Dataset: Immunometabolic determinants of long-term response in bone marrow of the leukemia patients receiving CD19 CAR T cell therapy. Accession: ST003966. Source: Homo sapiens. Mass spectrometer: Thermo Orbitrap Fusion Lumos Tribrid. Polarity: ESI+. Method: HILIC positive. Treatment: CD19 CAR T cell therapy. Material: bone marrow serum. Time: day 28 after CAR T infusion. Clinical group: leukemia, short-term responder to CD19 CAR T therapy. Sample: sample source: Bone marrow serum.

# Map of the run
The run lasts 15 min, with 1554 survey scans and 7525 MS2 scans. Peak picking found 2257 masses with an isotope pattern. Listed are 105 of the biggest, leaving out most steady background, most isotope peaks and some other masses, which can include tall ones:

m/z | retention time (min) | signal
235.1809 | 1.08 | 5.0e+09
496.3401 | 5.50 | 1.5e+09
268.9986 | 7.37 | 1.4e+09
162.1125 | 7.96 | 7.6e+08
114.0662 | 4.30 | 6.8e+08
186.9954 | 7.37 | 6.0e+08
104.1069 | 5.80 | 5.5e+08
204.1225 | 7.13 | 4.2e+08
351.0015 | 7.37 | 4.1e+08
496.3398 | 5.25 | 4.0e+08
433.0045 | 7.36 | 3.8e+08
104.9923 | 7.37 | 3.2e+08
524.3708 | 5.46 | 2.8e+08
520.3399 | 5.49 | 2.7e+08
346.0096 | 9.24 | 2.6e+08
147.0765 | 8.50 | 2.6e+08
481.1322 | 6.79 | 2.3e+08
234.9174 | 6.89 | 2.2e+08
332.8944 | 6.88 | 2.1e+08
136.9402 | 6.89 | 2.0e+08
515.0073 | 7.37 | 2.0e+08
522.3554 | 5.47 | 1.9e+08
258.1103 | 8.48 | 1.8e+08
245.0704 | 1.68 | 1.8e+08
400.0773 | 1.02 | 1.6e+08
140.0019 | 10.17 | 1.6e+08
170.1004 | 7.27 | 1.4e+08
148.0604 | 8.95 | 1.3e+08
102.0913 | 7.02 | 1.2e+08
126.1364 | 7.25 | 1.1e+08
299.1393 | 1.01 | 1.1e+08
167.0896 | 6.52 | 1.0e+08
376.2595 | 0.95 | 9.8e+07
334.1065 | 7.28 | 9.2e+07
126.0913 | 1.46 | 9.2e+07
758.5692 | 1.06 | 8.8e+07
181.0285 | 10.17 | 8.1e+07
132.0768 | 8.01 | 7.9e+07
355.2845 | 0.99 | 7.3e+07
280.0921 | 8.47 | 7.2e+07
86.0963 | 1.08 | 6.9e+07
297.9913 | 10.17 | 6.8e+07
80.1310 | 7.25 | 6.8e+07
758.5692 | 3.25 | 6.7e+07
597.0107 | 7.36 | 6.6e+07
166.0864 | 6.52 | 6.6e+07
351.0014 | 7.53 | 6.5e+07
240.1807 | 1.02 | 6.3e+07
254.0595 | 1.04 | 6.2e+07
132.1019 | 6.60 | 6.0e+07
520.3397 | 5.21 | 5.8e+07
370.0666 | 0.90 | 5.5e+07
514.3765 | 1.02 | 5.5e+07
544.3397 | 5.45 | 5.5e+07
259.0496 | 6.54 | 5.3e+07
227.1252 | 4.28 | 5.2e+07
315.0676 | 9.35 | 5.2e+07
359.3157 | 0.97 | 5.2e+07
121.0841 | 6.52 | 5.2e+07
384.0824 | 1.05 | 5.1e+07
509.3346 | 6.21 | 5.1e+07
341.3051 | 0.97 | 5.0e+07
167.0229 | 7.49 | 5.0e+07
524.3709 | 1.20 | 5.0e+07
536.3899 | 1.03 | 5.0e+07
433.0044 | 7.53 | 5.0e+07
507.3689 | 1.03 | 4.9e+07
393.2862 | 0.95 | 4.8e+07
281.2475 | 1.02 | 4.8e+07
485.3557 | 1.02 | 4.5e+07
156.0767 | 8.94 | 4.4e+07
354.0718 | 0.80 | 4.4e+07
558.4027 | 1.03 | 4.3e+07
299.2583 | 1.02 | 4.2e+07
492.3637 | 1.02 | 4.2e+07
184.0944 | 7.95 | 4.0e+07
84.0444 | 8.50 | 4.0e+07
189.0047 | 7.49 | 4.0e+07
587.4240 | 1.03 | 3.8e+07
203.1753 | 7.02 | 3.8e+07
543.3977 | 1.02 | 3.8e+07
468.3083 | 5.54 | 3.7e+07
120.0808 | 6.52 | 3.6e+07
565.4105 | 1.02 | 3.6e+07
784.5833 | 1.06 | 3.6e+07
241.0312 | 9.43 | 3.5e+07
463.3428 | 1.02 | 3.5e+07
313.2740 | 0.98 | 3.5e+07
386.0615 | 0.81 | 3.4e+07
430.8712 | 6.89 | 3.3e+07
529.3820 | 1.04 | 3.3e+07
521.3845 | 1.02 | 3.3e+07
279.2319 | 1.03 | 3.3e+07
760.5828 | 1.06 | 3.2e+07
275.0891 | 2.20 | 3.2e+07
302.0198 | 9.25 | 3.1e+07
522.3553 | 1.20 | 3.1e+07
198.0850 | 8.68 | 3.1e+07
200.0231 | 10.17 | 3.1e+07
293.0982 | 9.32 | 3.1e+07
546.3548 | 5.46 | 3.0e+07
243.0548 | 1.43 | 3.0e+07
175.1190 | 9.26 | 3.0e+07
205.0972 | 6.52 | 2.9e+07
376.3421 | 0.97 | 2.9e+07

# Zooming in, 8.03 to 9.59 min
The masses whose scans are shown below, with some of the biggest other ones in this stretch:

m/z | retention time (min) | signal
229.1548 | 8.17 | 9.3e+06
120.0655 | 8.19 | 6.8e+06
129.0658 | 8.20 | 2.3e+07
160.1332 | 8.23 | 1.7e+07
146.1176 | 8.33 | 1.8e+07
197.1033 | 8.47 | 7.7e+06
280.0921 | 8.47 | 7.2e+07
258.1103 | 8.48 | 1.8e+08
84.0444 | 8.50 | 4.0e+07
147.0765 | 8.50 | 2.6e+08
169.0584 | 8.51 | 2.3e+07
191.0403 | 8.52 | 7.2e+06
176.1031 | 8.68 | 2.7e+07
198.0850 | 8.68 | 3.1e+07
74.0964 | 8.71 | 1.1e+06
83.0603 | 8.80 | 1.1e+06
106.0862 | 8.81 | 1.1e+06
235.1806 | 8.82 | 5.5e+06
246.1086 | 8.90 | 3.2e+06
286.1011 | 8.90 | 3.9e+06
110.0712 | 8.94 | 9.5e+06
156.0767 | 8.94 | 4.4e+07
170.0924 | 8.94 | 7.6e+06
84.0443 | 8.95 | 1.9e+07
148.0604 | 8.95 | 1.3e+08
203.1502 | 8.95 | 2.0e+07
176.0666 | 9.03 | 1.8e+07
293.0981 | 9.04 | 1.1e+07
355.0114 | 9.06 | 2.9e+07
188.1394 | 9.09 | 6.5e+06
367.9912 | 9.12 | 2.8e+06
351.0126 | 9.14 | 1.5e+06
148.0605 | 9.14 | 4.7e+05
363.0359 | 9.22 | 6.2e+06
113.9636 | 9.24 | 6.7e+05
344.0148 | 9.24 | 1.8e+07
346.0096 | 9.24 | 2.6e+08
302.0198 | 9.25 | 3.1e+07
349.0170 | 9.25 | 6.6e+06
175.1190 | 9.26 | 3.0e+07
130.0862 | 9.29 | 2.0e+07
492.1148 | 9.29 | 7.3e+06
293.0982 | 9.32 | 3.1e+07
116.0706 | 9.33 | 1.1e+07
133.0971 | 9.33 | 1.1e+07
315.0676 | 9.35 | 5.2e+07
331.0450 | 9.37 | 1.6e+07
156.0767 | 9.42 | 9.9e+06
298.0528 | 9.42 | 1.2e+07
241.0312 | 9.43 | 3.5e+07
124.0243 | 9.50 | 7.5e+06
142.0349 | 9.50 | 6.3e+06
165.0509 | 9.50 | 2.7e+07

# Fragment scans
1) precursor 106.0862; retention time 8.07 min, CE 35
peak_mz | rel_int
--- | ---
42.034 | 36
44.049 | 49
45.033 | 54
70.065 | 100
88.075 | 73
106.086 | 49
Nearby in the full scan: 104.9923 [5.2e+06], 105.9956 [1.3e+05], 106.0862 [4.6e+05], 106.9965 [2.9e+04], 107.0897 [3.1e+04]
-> C4H11NO2, seen as [M+H]+. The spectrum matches Diethanolamine, OCCNCCO (MSI level 2). Belongs to Organonitrogen compounds.
Assigned peaks: 42.034 = C2H4N+ | 44.049 = C2H6N+ | 45.033 = C2H5O+ | 70.065 = C4H8N+ | 88.075 = C4H10NO+ | 106.086 = precursor

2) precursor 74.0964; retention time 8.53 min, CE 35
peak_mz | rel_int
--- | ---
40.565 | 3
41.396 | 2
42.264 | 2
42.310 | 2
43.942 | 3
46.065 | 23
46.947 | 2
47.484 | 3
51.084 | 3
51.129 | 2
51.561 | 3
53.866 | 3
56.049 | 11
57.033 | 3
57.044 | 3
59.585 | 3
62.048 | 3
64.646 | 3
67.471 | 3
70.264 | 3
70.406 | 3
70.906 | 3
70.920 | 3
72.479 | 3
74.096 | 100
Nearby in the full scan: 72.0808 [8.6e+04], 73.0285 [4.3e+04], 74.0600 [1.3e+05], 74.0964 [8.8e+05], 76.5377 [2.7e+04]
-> The ion is C4H12N+. This scan alone may not settle the call.

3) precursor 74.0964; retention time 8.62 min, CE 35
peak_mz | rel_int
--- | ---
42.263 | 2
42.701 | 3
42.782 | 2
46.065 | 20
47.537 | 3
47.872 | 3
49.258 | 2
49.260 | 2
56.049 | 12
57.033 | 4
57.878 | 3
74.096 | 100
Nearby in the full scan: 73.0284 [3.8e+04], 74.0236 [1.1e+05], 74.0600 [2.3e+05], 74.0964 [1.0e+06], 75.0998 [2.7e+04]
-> The ion is C4H12N+.

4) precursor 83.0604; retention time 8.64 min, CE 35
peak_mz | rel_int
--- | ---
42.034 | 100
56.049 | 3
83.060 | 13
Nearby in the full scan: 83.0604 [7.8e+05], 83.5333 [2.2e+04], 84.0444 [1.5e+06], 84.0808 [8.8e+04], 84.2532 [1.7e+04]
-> The ion is C4H7N2+.
Assigned peaks: 42.034 = C2H4N+ | 83.060 = precursor

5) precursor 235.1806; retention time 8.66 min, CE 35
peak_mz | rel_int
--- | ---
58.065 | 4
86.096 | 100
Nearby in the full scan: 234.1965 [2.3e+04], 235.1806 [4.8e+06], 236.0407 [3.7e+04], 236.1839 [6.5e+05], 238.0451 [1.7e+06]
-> Ion C14H23N2O+, likely [M+H]+ of C14H22N2O; structure open.
Assigned peaks: 86.096 = C5H12N+

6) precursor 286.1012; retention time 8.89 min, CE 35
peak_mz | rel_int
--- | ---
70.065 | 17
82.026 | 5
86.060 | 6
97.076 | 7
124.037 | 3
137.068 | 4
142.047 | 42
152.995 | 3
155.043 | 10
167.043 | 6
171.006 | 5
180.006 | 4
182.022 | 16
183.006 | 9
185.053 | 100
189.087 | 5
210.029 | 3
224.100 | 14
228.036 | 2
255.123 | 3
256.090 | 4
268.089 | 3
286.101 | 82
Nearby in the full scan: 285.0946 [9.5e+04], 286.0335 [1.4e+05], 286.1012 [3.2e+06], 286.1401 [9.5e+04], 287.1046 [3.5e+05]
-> Best ion formula, uncertain: C9H17N3NaO6+.
Assigned peaks: 70.065 = C4H8N+ | 82.026 = C2H5NNaO+ | 86.060 = C4H8NO+ | 97.076 = C5H9N2+ | 142.047 = C4H9NNaO3+ | 155.043 = C4H8N2NaO3+ | 167.043 = C5H8N2NaO3+ | 185.053 = C5H10N2NaO4+ | 189.087 = C7H13N2O4+ | 224.100 = C8H15N3NaO3+ | 256.090 = C8H15N3NaO5+ | 286.101 = precursor

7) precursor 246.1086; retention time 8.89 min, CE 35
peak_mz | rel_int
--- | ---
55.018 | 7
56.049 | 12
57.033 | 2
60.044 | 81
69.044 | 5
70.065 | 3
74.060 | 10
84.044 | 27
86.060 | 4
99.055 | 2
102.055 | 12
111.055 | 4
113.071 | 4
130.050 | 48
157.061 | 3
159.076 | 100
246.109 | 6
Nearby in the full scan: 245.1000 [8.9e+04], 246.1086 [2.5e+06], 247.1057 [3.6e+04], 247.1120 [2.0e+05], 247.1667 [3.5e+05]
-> Best ion formula, uncertain: C9H16N3O5+.
Assigned peaks: 55.018 = C3H3O+ | 56.049 = C3H6N+ | 60.044 = C2H6NO+ | 69.044 = C3H5N2+ | 74.060 = C3H8NO+ | 84.044 = C4H6NO+ | 86.060 = C4H8NO+ | 102.055 = C4H8NO2+ | 113.071 = C5H9N2O+ | 130.050 = C5H8NO3+ | 159.076 = C6H11N2O3+ | 246.109 = precursor

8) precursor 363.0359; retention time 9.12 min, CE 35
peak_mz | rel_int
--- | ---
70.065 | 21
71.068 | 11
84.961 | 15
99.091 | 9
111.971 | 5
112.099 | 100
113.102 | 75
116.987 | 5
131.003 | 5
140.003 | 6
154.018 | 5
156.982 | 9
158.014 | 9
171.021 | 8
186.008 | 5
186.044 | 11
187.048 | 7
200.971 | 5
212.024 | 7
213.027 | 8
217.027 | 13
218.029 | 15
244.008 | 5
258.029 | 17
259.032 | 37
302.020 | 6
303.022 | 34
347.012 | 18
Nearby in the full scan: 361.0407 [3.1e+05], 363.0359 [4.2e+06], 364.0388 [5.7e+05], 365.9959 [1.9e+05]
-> Small ions: 99.091 C5H11N2+, 70.065 C4H8N+. No formula scored well. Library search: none.

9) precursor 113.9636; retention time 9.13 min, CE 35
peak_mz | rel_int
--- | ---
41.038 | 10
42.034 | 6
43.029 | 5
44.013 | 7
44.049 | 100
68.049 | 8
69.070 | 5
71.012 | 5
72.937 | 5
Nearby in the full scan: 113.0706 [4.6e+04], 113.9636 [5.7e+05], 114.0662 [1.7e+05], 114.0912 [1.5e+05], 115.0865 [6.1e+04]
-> No formula scored well. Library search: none.

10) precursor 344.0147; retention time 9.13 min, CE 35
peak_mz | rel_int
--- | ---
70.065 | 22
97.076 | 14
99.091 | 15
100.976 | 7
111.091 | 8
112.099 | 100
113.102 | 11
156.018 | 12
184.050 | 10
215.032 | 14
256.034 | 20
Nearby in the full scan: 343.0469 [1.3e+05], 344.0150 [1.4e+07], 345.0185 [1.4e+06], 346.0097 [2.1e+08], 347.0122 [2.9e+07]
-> Small ions: 111.091 C6H11N2+, 99.091 C5H11N2+, 97.076 C5H9N2+, 70.065 C4H8N+. No formula scored well. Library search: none.

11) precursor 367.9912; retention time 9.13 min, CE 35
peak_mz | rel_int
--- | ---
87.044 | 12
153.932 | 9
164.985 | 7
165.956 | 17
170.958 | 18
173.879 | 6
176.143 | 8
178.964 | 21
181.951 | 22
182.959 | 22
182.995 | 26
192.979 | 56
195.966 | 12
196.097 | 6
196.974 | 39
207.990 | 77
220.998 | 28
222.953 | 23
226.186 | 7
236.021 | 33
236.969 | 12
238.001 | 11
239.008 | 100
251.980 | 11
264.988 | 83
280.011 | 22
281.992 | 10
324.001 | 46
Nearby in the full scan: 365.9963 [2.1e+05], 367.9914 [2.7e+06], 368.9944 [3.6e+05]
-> Reads as iron adduct ion (FeC9H14NO11+).

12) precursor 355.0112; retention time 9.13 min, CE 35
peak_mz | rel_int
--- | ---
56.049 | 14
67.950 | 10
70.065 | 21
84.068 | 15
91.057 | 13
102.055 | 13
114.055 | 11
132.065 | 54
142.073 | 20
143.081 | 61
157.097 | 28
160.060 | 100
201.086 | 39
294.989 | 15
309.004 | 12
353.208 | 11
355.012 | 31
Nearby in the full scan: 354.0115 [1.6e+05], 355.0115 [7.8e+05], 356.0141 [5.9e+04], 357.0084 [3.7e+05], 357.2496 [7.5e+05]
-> Neutral losses: CH2O2 to 309.004, C2H4O2 to 294.989. Small ions: 143.081 C6H11N2O2+, 132.065 C5H10NO3+, 114.055 C5H8NO2+, 102.055 C4H8NO2+, 70.065 C4H8N+, 56.049 C3H6N+. Ranked ion formulas (unconfirmed): C10H12KN4O6S+, score 0.08. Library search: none.

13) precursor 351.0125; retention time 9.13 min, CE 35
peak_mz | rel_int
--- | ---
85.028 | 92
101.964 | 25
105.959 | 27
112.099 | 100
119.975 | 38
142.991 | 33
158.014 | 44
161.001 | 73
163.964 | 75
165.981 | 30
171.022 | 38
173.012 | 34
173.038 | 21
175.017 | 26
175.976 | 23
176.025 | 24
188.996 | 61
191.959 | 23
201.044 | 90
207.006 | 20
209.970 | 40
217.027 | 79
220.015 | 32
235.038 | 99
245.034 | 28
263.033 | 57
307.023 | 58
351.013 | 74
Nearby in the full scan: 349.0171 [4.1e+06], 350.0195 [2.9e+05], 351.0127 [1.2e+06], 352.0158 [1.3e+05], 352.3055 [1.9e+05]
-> Small ions: 85.028 C4H5O2+. No formula scored well. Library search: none.

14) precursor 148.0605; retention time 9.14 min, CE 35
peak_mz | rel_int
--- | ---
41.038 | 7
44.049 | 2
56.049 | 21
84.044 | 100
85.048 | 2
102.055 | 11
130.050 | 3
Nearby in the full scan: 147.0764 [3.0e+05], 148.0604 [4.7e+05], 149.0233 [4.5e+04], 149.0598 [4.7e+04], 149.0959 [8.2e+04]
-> [M+H]+ of C5H9NO4, probably glutamic acid, NC(CCC(=O)O)C(=O)O. Class: Carboxylic acids and derivatives.
Assigned peaks: 41.038 = C3H5+ | 56.049 = C3H6N+ | 84.044 = C4H6NO+ | 102.055 = C4H8NO2+
Chance of each structure for C5H9NO4 [M+H]+: glutamic acid, NC(CCC(=O)O)C(=O)O 77% | something else 23%

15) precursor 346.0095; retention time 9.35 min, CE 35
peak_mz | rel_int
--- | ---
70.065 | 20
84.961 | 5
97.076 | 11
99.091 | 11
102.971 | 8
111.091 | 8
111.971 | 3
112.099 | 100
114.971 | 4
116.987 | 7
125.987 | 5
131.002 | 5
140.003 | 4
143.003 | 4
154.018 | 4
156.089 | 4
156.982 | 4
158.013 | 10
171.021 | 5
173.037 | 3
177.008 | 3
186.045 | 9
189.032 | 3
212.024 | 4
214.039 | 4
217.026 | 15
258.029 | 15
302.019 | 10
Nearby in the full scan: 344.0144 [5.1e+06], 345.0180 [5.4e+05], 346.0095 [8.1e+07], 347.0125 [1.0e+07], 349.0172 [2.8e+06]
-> Reads as metal adduct ion.

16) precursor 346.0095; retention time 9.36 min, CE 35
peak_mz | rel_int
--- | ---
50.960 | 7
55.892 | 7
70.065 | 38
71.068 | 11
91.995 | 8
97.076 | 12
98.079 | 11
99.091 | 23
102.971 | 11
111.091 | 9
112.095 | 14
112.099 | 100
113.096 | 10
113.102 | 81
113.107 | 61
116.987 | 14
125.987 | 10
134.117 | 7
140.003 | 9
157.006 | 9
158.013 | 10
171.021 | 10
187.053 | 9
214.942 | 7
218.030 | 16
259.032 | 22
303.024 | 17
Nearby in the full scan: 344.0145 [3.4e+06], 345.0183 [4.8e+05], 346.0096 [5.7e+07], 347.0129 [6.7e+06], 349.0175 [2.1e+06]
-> Small ions: 113.107 C6H13N2+, 113.096 C7H13O+, 111.091 C6H11N2+, 99.091 C5H11N2+, 97.076 C5H9N2+, 70.065 C4H8N+. No formula scored well. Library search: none.

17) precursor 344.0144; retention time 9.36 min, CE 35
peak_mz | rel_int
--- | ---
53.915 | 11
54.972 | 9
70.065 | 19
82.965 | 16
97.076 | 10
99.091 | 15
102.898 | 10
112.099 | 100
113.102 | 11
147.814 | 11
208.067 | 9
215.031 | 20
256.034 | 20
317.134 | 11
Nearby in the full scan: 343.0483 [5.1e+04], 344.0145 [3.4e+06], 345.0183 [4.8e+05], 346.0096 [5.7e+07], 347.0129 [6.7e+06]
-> Small ions: 99.091 C5H11N2+, 97.076 C5H9N2+, 70.065 C4H8N+. No formula scored well. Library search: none.

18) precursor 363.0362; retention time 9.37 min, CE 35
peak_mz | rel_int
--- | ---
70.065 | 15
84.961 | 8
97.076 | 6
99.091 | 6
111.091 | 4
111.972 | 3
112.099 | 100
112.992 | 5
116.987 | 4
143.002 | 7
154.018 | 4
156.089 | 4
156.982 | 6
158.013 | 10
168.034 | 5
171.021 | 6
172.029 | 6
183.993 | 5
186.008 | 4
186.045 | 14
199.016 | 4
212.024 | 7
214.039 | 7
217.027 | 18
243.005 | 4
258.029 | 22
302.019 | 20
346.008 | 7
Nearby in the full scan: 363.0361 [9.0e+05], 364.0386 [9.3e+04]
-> Reads as iron adduct ion (FeC10H17N3O8+).

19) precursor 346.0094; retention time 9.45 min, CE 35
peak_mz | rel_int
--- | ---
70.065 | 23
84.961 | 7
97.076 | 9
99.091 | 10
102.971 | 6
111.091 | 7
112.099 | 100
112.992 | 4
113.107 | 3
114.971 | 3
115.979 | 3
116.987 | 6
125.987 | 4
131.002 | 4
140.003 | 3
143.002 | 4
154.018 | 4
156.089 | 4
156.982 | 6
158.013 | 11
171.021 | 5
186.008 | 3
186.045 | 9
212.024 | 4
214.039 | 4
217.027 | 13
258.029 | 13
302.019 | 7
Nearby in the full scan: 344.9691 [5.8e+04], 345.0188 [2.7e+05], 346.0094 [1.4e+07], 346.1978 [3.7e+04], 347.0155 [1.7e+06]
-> Reads as metal adduct ion.

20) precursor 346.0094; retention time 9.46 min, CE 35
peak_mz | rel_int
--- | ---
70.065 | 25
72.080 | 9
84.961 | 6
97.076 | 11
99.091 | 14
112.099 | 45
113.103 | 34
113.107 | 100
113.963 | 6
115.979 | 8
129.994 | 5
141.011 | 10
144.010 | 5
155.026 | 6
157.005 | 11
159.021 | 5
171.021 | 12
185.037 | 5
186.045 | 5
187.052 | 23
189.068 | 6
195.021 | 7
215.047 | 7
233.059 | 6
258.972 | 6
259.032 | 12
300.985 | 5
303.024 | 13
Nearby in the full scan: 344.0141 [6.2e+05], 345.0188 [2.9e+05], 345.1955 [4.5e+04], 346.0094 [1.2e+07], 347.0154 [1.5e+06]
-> Reads as metal adduct ion. This scan alone may not settle the call.

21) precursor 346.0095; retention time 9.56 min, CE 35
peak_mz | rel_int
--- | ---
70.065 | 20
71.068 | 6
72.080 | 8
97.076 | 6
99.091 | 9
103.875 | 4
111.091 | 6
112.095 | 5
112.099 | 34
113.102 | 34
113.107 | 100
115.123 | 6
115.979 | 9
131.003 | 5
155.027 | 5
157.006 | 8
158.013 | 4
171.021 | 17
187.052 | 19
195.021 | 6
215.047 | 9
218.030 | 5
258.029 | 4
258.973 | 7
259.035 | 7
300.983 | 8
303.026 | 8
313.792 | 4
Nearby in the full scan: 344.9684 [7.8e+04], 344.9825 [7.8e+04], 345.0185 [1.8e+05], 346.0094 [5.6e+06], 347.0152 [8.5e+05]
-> Reads as metal adduct ion. This scan alone may not settle the call.

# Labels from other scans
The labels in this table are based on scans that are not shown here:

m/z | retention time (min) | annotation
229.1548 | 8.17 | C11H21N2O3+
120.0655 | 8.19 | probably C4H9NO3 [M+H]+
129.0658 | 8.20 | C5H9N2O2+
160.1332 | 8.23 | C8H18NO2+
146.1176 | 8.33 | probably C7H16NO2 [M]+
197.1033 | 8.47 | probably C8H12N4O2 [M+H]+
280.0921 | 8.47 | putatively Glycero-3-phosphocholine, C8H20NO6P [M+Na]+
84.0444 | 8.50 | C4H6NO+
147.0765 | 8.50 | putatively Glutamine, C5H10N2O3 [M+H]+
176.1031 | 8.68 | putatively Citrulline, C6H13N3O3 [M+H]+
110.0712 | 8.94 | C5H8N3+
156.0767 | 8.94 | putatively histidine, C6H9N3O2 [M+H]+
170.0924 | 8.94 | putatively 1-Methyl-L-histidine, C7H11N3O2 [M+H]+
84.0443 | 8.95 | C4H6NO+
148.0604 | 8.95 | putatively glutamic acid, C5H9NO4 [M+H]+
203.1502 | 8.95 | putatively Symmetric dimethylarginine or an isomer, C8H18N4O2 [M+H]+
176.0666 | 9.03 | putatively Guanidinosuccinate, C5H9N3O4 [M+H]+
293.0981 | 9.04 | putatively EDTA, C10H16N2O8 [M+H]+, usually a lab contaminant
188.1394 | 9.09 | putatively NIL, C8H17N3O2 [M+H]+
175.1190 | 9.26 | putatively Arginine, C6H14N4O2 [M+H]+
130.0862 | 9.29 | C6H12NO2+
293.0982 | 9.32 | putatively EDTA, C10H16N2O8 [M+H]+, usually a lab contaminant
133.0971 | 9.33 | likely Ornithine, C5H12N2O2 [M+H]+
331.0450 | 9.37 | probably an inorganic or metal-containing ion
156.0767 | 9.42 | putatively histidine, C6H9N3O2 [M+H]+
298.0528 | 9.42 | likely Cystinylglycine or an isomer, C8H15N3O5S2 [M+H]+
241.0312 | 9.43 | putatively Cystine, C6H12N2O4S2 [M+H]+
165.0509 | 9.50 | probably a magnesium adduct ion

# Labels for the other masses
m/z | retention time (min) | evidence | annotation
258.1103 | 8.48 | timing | probably [M+H]+ of the molecule that gives 280.0921 (putatively Glycero-3-phosphocholine)
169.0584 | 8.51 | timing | probably [M+Na]+ of the molecule that gives 147.0765 (putatively Glutamine)
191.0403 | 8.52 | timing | probably [M+2Na-H]+ of the molecule that gives 147.0765 (putatively Glutamine)
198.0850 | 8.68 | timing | probably [M+Na]+ of the molecule that gives 176.1031 (putatively Citrulline)
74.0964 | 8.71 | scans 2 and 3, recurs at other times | probably C4H12N+ (perhaps background, or a peak's tail)
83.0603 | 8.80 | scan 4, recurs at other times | C4H7N2+ (perhaps background, or a peak's tail)
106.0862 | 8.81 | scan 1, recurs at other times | putatively Diethanolamine, C4H11NO2 [M+H]+, usually a lab contaminant (perhaps background, or a peak's tail)
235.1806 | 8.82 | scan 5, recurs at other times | probably C14H22N2O [M+H]+ (perhaps background, or a peak's tail)
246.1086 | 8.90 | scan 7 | tentatively C9H16N3O5+
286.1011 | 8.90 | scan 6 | tentatively C9H17N3NaO6+
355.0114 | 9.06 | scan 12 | unknown
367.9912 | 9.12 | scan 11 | probably an iron adduct ion
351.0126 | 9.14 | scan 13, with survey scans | probably an isotope peak of 349.0170
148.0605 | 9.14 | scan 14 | likely glutamic acid, C5H9NO4 [M+H]+
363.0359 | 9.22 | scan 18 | probably an iron adduct ion
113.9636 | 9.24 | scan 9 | unknown
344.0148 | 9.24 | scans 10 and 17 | unknown
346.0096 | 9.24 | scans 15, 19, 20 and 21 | probably a metal adduct ion
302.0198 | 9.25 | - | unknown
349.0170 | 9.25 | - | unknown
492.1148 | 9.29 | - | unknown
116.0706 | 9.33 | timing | probably [M+H-NH3]+ of the molecule that gives 133.0971 (likely Ornithine)
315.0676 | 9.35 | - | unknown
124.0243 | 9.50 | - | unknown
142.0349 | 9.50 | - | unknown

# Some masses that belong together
- At 8.47 min, 2 masses probably come from one molecule, putatively Glycero-3-phosphocholine (C8H20NO6P): 280.0921 [M+Na]+ and 258.1103 [M+H]+.
- At 8.50 min, 3 masses probably come from one molecule, putatively Glutamine (C5H10N2O3): 147.0765 [M+H]+, 169.0584 [M+Na]+ and 191.0403 [M+2Na-H]+.
- At 8.68 min, 2 masses probably come from one molecule, putatively Citrulline (C6H13N3O3): 176.1031 [M+H]+ and 198.0850 [M+Na]+.
- At 9.33 min, 2 masses probably come from one molecule, likely Ornithine (C5H12N2O2): 133.0971 [M+H]+ and 116.0706 [M+H-NH3]+.